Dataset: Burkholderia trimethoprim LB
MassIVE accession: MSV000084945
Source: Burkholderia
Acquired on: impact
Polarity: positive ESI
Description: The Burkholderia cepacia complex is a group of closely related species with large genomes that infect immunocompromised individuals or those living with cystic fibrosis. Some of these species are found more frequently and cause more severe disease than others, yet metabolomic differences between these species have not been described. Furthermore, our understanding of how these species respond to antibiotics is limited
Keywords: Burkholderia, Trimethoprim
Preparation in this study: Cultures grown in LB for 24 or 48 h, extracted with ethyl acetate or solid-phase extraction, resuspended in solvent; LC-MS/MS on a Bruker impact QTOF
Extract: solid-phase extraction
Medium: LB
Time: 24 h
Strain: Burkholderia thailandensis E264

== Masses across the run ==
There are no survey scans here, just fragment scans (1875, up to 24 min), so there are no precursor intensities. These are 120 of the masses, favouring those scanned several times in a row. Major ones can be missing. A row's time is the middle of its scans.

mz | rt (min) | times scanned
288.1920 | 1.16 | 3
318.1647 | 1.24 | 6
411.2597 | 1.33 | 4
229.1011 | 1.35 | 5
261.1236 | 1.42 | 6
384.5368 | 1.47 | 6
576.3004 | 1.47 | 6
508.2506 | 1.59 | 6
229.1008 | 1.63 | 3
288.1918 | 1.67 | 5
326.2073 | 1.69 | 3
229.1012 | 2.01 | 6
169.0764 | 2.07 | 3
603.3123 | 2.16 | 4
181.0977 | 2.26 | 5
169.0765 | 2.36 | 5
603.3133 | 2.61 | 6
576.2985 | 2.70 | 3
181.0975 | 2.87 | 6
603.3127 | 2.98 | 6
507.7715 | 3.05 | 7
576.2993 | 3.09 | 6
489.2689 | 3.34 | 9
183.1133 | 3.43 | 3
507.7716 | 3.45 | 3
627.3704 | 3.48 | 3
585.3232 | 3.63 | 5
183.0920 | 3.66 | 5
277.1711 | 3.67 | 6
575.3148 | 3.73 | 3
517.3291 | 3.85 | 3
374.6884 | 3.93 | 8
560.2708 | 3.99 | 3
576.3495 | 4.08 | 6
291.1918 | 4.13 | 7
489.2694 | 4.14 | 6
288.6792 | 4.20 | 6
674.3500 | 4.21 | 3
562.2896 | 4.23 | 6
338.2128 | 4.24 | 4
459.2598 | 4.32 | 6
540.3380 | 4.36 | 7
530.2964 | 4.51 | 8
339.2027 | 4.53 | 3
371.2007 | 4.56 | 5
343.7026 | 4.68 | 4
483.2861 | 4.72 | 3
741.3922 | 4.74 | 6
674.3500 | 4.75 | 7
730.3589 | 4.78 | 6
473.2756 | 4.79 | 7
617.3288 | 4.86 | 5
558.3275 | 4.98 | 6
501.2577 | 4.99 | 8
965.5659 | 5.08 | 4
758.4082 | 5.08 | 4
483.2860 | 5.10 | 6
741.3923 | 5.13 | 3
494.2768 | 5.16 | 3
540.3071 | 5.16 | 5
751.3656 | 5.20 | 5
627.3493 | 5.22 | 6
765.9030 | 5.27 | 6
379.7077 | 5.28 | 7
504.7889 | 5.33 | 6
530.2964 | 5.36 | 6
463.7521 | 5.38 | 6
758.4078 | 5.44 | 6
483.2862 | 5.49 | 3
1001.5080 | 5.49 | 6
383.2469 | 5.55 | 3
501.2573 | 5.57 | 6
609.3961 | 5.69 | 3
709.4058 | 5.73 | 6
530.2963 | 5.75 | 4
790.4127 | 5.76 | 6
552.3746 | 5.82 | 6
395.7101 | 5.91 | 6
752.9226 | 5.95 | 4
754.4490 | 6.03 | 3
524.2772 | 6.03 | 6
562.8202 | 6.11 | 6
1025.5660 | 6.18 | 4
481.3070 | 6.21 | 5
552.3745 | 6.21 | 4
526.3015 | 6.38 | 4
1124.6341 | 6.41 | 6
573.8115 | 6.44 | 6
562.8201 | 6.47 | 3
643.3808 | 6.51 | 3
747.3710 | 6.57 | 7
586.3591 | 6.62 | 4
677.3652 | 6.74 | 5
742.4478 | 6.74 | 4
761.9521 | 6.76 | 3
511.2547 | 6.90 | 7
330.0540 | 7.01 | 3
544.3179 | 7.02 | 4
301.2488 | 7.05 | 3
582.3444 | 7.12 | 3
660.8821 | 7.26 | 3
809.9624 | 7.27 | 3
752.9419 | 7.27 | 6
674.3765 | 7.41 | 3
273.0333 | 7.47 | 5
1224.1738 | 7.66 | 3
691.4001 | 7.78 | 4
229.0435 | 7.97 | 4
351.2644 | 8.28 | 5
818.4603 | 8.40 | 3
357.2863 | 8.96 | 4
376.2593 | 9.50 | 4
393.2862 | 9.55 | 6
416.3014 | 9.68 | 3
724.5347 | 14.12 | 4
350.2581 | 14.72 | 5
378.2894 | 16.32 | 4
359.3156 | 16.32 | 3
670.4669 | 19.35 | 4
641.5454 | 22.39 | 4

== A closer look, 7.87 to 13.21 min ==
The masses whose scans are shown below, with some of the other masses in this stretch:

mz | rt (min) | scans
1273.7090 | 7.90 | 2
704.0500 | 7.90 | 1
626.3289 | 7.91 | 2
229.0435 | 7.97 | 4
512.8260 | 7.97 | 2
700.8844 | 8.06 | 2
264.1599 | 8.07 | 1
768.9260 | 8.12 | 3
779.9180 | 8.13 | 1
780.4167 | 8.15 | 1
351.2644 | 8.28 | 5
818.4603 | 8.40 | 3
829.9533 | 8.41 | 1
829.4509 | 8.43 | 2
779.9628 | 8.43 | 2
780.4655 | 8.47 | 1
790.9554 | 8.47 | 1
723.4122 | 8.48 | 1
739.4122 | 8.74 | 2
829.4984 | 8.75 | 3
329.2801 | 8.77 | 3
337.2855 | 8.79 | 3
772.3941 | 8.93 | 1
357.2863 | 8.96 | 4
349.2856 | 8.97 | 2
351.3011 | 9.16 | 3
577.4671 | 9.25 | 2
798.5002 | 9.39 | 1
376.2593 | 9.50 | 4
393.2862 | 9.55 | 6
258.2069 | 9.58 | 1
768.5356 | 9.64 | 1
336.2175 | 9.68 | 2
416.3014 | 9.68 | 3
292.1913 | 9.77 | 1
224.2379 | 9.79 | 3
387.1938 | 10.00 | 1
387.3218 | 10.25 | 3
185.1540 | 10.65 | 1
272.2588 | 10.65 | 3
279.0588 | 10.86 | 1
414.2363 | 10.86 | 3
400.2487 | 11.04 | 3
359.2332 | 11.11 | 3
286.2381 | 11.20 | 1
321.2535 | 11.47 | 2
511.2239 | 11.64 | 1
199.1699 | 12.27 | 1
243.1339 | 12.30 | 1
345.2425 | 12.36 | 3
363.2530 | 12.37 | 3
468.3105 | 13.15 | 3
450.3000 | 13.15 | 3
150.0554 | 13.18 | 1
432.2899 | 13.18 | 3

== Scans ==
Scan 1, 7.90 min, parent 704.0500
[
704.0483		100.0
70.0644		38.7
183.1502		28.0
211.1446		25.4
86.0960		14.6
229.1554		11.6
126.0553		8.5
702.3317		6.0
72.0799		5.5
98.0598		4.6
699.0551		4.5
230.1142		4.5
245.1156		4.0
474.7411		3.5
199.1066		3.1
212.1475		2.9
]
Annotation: Small ions: 126.0553 C6H8NO2+, 86.0960 C5H12N+. Often a marker: 86.0960 (leucine or isoleucine immonium); isomers are possible.

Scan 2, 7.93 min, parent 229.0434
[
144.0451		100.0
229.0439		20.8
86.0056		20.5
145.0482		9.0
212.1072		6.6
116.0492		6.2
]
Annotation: C12H9N2OS+; most likely C12H8N2OS as [M+H]+. No structure assigned.
Assigned peaks:
  86.0056: C3H4NS+
  116.0492: C8H6N+
  144.0451: C9H6NO+ (C3H3NS lost)
  229.0439: C12H9N2OS+ precursor

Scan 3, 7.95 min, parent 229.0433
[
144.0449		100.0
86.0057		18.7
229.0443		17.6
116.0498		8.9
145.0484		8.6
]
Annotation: C12H9N2OS+; most likely C12H8N2OS as [M+H]+. No structure assigned. Class: Indoles and derivatives.
Assigned peaks:
  86.0057: C3H4NS+
  116.0498: C8H6N+
  144.0449: C9H6NO+ (C3H3NS lost)
  229.0443: C12H9N2OS+ precursor

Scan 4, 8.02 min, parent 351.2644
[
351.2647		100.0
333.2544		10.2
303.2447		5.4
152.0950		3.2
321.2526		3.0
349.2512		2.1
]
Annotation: Ion formula probably C20H35N2O3+.
Assigned peaks:
  152.0950: C8H12N2O+•
  303.2447: C19H31N2O+ (CH4O2 lost)
  333.2544: C20H33N2O2+ (H2O lost)
  351.2647: C20H35N2O3+ precursor

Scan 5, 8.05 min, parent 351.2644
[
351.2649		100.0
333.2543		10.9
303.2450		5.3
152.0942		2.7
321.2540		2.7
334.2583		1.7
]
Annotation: Ion formula probably C20H35N2O3+.
Assigned peaks:
  152.0942: C8H12N2O+•
  303.2450: C19H31N2O+ (CH4O2 lost)
  321.2540: C19H33N2O2+ (CH2O lost)
  333.2543: C20H33N2O2+ (H2O lost)
  351.2649: C20H35N2O3+ precursor

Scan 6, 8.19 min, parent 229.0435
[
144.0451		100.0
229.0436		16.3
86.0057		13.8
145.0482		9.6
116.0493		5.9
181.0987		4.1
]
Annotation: C12H9N2OS+; most likely C12H8N2OS as [M+H]+. No structure assigned. Class: Indoles and derivatives.
Assigned peaks:
  86.0057: C3H4NS+
  116.0493: C8H6N+
  144.0451: C9H6NO+ (C3H3NS lost)
  229.0436: C12H9N2OS+ precursor

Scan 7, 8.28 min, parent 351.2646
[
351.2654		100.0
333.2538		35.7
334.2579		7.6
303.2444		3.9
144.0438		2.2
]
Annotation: The ion is C20H35N2O3+.
Assigned peaks:
  144.0438: C9H6NO+
  303.2444: C19H31N2O+ (CH4O2 lost)
  333.2538: C20H33N2O2+ (H2O lost)
  351.2654: C20H35N2O3+ precursor

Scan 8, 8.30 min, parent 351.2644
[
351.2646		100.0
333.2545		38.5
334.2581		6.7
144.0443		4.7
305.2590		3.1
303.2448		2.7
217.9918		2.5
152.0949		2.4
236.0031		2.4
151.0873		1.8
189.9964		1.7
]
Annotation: The ion is C20H35N2O3+.
Assigned peaks:
  144.0443: C9H6NO+
  151.0873: C8H11N2O+
  303.2448: C19H31N2O+ (CH4O2 lost)
  305.2590: C19H33N2O+ (CH2O2 lost)
  333.2545: C20H33N2O2+ (H2O lost)
  351.2646: C20H35N2O3+ precursor

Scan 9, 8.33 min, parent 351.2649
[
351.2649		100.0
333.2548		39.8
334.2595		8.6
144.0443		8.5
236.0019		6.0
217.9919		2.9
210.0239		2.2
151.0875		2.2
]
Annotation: The ion is C20H35N2O3+.
Assigned peaks:
  144.0443: C9H6NO+
  151.0875: C8H11N2O+
  333.2548: C20H33N2O2+ (H2O lost)
  351.2649: C20H35N2O3+ precursor

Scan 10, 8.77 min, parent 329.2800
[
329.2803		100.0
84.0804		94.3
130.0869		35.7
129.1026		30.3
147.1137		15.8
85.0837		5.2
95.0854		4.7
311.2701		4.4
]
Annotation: C18H36N2O3, seen as [M+H]+. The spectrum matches Lys-C12:0, C(CCCCCCCC)CCC(=O)NC(CCCCN)C(=O)O (MSI level 2). Chain isomers are possible. Compound class: Carboxylic acids and derivatives.
Assigned peaks:
  84.0804: C5H10N+
  95.0854: C7H11+
  129.1026: C6H13N2O+
  130.0869: C6H12NO2+
  147.1137: C6H15N2O2+
  311.2701: C18H35N2O2+ (H2O lost)
  329.2803: C18H37N2O3+ precursor

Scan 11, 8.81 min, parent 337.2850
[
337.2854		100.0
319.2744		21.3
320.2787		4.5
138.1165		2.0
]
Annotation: The ion is C20H37N2O2+.
Assigned peaks:
  319.2744: C20H35N2O+ (H2O lost)
  337.2854: C20H37N2O2+ precursor

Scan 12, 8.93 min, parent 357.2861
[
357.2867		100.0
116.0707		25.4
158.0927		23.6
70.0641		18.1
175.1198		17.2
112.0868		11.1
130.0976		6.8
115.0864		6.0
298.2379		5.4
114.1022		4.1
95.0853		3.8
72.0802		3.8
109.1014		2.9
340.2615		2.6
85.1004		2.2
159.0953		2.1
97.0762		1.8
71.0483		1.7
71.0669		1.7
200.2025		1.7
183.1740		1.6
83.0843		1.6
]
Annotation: Arg-C12:0, C18H36N4O3, [M+H]+, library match (level 2). SMILES C(C)CCCCCCCCCC(=O)NC(CCCNC(=N)N)C(=O)O Chain, branch and double-bond positions are not determined. Class: Organic acids and derivatives > Carboxylic acids and derivatives.
Assigned peaks:
  72.0802: C4H10N+
  85.1004: C6H13+
  95.0853: C7H11+
  97.0762: C5H9N2+
  109.1014: C8H13+
  112.0868: C5H10N3+
  114.1022: C5H12N3+
  115.0864: C5H11N2O+
  116.0707: C5H10NO2+
  130.0976: C5H12N3O+
  158.0927: C6H12N3O2+
  175.1198: C6H15N4O2+
  183.1740: C12H23O+
  298.2379: C17H32NO3+ (CH5N3 lost)
  340.2615: C18H34N3O3+ (NH3 lost)
  357.2867: C18H37N4O3+ precursor

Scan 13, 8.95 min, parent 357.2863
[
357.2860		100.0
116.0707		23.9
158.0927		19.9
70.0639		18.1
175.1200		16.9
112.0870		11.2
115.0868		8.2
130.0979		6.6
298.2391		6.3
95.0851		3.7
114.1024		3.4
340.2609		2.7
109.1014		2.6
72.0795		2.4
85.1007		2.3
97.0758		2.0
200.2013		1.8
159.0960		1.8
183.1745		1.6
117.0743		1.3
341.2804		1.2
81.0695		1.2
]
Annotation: [M+H]+, C18H36N4O3, CCCCCCCCCCCC(=O)NC(CCCNC(=N)N)C(=O)O, Arg-C12:0 [level 2] Branching and double-bond position are not determined by this spectrum. (Organic acids and derivatives > Carboxylic acids and derivatives).
Assigned peaks:
  81.0695: C6H9+
  85.1007: C6H13+
  95.0851: C7H11+
  97.0758: C5H9N2+
  109.1014: C8H13+
  112.0870: C5H10N3+
  114.1024: C5H12N3+
  115.0868: C5H11N2O+
  116.0707: C5H10NO2+
  130.0979: C5H12N3O+
  158.0927: C6H12N3O2+
  175.1200: C6H15N4O2+
  183.1745: C12H23O+
  200.2013: C12H26NO+
  298.2391: C17H32NO3+ (CH5N3 lost)
  340.2609: C18H34N3O3+ (NH3 lost)
  357.2860: C18H37N4O3+ precursor

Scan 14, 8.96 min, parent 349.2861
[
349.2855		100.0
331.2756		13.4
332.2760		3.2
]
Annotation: The ion is C21H37N2O2+.
Assigned peaks:
  331.2756: C21H35N2O+ (H2O lost)
  349.2855: C21H37N2O2+ precursor

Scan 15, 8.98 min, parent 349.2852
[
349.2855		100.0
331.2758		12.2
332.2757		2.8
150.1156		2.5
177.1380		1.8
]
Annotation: C21H37N2O2+; most likely C21H36N2O2 as [M+H]+. No structure assigned.
Assigned peaks:
  150.1156: C9H14N2+•
  177.1380: C11H17N2+
  331.2758: C21H35N2O+ (H2O lost)
  349.2855: C21H37N2O2+ precursor

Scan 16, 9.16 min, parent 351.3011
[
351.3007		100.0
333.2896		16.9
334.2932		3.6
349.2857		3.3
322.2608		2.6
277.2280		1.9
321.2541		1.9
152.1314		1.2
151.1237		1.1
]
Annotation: C21H39N2O2+; most likely C21H38N2O2 as [M+H]+. No structure assigned.
Assigned peaks:
  151.1237: C9H15N2+
  277.2280: C17H29N2O+ (C4H10O lost)
  321.2541: C19H33N2O2+ (C2H6 lost)
  322.2608: C19H34N2O2+•
  333.2896: C21H37N2O+ (H2O lost)
  351.3007: C21H39N2O2+ precursor

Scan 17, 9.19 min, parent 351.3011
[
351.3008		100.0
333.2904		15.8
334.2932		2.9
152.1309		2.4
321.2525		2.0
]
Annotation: The ion is C21H39N2O2+.
Chance of each structure:
  2-heptadecyl-1H-imidazole-5-carboxylic acid, CCCCCCCCCCCCCCCCCc1ncc(C(=O)O)[nH]1 as [M+H]+ 12%
  CC(=O)C1(O)CCC2C3CCC4CC(N)CCC4(C)C3CCC21C as [M+NH4]+ 4%
  none of these 84%
Assigned peaks:
  333.2904: C21H37N2O+ (H2O lost)
  351.3008: C21H39N2O2+ precursor

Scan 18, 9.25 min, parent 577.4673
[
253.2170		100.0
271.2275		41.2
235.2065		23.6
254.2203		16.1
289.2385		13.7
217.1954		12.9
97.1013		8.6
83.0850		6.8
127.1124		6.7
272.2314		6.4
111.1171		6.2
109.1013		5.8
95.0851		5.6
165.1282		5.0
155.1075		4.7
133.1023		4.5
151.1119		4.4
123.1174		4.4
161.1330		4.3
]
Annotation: The ion is C32H65O8+.
Assigned peaks:
  83.0850: C6H11+
  95.0851: C7H11+
  97.1013: C7H13+
  109.1013: C8H13+
  111.1171: C8H15+
  123.1174: C9H15+
  127.1124: C8H15O+
  133.1023: C10H13+
  151.1119: C10H15O+
  155.1075: C9H15O2+
  161.1330: C12H17+
  165.1282: C11H17O+
  217.1954: C16H25+
  235.2065: C16H27O+
  253.2170: C16H29O2+
  271.2275: C16H31O3+
  289.2385: C16H33O4+

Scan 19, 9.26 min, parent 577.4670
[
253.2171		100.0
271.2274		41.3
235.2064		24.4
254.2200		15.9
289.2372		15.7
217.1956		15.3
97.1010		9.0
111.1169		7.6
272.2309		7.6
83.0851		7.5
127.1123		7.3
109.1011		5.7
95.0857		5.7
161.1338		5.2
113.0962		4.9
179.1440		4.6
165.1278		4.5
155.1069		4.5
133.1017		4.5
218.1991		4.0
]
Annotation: The ion is C32H65O8+.
Assigned peaks:
  83.0851: C6H11+
  95.0857: C7H11+
  97.1010: C7H13+
  109.1011: C8H13+
  111.1169: C8H15+
  113.0962: C7H13O+
  127.1123: C8H15O+
  133.1017: C10H13+
  155.1069: C9H15O2+
  161.1338: C12H17+
  165.1278: C11H17O+
  179.1440: C12H19O+
  217.1956: C16H25+
  235.2064: C16H27O+
  253.2171: C16H29O2+
  271.2274: C16H31O3+
  289.2372: C16H33O4+

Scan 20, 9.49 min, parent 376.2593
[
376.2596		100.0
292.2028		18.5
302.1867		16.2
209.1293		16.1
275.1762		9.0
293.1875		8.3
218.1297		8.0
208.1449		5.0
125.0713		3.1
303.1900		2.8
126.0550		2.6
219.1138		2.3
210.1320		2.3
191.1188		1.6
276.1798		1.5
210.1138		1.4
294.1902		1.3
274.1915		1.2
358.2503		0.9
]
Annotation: The ion is C21H34N3O3+. Class: Benzene and substituted derivatives.
Assigned peaks:
  125.0713: C6H9N2O+
  126.0550: C6H8NO2+
  191.1188: C11H15N2O+
  208.1449: C11H18N3O+
  209.1293: C11H17N2O2+
  210.1138: C11H16NO3+
  218.1297: C12H16N3O+
  219.1138: C12H15N2O2+
  274.1915: C16H24N3O+
  275.1762: C16H23N2O2+
  292.2028: C16H26N3O2+ (C5H8O lost)
  293.1875: C16H25N2O3+ (C5H9N lost)
  302.1867: C17H24N3O2+ (C4H10O lost)
  358.2503: C21H32N3O2+ (H2O lost)
  376.2596: C21H34N3O3+ precursor

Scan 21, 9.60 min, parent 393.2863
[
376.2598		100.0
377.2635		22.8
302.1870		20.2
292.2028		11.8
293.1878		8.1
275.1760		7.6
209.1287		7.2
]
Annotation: The ion is C21H37N4O3+. Class: Benzene and substituted derivatives.
Assigned peaks:
  209.1287: C11H17N2O2+
  275.1760: C16H23N2O2+
  292.2028: C16H26N3O2+
  293.1878: C16H25N2O3+
  302.1870: C19H26O3+•
  376.2598: C21H34N3O3+ (NH3 lost)

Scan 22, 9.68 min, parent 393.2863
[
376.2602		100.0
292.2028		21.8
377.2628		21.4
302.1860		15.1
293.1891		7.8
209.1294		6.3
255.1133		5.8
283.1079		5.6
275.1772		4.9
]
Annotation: The ion is C21H37N4O3+.
Assigned peaks:
  209.1294: C11H17N2O2+
  275.1772: C16H23N2O2+
  292.2028: C16H26N3O2+
  376.2602: C21H34N3O3+ (NH3 lost)

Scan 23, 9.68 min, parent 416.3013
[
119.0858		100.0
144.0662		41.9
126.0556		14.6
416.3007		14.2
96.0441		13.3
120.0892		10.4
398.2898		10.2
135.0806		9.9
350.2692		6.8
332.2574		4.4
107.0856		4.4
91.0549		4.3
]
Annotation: Ion formula probably C22H42NO6+.
Assigned peaks:
  91.0549: C7H7+
  96.0441: C5H6NO+
  107.0856: C8H11+
  119.0858: C9H11+
  126.0556: C6H8NO2+
  135.0806: C9H11O+
  144.0662: C6H10NO3+
  332.2574: C21H34NO2+
  350.2692: C21H36NO3+
  398.2898: C22H40NO5+ (H2O lost)
  416.3007: C22H42NO6+ precursor

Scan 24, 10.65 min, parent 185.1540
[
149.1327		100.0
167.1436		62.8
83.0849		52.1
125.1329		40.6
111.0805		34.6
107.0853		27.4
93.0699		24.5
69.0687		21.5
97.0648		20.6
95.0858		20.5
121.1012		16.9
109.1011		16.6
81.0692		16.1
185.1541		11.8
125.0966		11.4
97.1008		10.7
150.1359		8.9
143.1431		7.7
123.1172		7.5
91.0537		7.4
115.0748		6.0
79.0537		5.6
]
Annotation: Level 2: delta-Undecalactone | C11H20O2 | [M+H]+ | CCCCCCC1CCCC(=O)O1 The isomer gamma-Undecalactone (CCCCCCCC1CCC(=O)O1) fits about as well. (Lactones).
Assigned peaks:
  81.0692: C6H9+
  83.0849: C6H11+
  93.0699: C7H9+
  95.0858: C7H11+ (C4H10O2 lost)
  97.0648: C6H9O+ (C5H12O lost)
  107.0853: C8H11+
  109.1011: C8H13+ (C3H8O2 lost)
  111.0805: C7H11O+ (C4H10O lost)
  121.1012: C9H13+
  123.1172: C9H15+ (C2H6O2 lost)
  125.0966: C8H13O+ (C3H8O lost)
  149.1327: C11H17+ (2 H2O lost)
  167.1436: C11H19O+ (H2O lost)
  185.1541: C11H21O2+ precursor

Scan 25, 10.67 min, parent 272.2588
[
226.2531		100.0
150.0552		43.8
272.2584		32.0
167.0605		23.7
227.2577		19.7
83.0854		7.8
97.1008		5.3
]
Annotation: C16H34NO2+; most likely C16H33NO2 as [M+H]+. No structure assigned.
Chance of each structure for C16H33NO2 [M+H]+:
  2-aminohexadecanoic acid, CCCCCCCCCCCCCCC(N)C(=O)O 50%
  none of these 50%
Assigned peaks:
  83.0854: C6H11+
  97.1008: C7H13+
  226.2531: C15H32N+ (CH2O2 lost)
  272.2584: C16H34NO2+ precursor

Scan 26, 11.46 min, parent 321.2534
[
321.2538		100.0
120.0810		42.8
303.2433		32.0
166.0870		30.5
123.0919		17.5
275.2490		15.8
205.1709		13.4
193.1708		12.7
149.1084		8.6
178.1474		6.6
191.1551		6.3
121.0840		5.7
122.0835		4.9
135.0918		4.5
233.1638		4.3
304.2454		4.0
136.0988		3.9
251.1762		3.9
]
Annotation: C19H33N2O2+; most likely C19H32N2O2 as [M+H]+. No structure assigned.
Assigned peaks:
  123.0919: C7H11N2+
  135.0918: C8H11N2+
  149.1084: C9H13N2+
  166.0870: C9H12NO2+
  178.1474: C11H18N2+•
  191.1551: C12H19N2+
  193.1708: C12H21N2+
  205.1709: C13H21N2+
  251.1762: C14H23N2O2+ (C5H10 lost)
  275.2490: C18H31N2+ (CH2O2 lost)
  303.2433: C19H31N2O+ (H2O lost)
  321.2538: C19H33N2O2+ precursor

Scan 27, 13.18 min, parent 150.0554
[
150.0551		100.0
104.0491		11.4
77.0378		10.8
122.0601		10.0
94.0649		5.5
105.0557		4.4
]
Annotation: The ion is C8H8NO2+.
Assigned peaks:
  77.0378: C6H5+ (C2H3NO2 lost)
  94.0649: C6H8N+ (C2O2 lost)
  104.0491: C7H6N+ (CH2O2 lost)
  122.0601: C7H8NO+ (CO lost)
  150.0551: C8H8NO2+ precursor

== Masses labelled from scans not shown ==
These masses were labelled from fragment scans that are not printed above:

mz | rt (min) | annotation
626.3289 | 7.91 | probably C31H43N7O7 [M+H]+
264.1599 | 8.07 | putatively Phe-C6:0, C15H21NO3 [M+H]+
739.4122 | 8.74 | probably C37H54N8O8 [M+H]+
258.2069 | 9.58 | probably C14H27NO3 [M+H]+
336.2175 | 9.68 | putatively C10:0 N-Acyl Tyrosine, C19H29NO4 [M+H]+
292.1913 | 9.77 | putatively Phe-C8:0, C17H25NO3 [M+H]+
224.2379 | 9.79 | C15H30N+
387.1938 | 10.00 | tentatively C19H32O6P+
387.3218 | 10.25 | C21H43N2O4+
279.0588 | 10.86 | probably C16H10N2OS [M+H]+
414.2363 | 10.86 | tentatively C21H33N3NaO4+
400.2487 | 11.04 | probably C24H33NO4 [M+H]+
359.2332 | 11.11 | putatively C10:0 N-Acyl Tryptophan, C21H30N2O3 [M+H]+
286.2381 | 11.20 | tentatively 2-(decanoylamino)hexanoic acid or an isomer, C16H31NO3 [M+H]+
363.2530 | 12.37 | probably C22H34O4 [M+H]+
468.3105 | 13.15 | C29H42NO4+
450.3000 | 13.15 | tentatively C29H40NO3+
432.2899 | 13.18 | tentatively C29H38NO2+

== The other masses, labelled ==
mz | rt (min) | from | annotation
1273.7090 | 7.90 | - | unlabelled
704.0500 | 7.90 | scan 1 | unlabelled
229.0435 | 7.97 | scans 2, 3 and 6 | probably C12H8N2OS [M+H]+
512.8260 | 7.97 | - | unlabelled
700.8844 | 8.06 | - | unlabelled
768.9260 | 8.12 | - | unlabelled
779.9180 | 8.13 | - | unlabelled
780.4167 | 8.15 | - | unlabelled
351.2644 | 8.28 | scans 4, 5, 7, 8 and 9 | tentatively C20H35N2O3+
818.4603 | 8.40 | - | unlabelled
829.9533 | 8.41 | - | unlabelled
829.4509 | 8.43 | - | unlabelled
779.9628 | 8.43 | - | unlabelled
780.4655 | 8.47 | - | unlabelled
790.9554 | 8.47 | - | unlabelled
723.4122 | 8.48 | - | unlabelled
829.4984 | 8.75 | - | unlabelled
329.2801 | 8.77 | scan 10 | putatively Lys-C12:0 or an isomer, C18H36N2O3 [M+H]+
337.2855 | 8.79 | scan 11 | C20H37N2O2+
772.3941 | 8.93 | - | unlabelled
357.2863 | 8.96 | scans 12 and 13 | putatively Arg-C12:0 or an isomer, C18H36N4O3 [M+H]+
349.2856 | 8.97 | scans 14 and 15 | probably C21H36N2O2 [M+H]+
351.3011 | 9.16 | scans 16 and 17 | probably C21H38N2O2 [M+H]+
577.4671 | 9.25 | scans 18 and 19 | C32H65O8+
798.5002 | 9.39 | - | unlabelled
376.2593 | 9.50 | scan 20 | C21H34N3O3+
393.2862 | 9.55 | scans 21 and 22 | C21H37N4O3+
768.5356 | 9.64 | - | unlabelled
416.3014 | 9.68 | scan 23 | tentatively C22H42NO6+
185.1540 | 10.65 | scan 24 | putatively delta-Undecalactone or an isomer, C11H20O2 [M+H]+
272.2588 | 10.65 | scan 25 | probably C16H33NO2 [M+H]+
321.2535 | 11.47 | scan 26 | probably C19H32N2O2 [M+H]+
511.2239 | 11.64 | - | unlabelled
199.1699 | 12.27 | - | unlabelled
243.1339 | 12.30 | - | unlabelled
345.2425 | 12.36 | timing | probably [M+H-H2O]+ of the molecule that gives 363.2530 (C22H34O4)
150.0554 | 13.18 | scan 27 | C8H8NO2+

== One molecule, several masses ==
- At 12.37 min, 2 masses probably come from one molecule, C22H34O4: 363.2530 [M+H]+ and 345.2425 [M+H-H2O]+.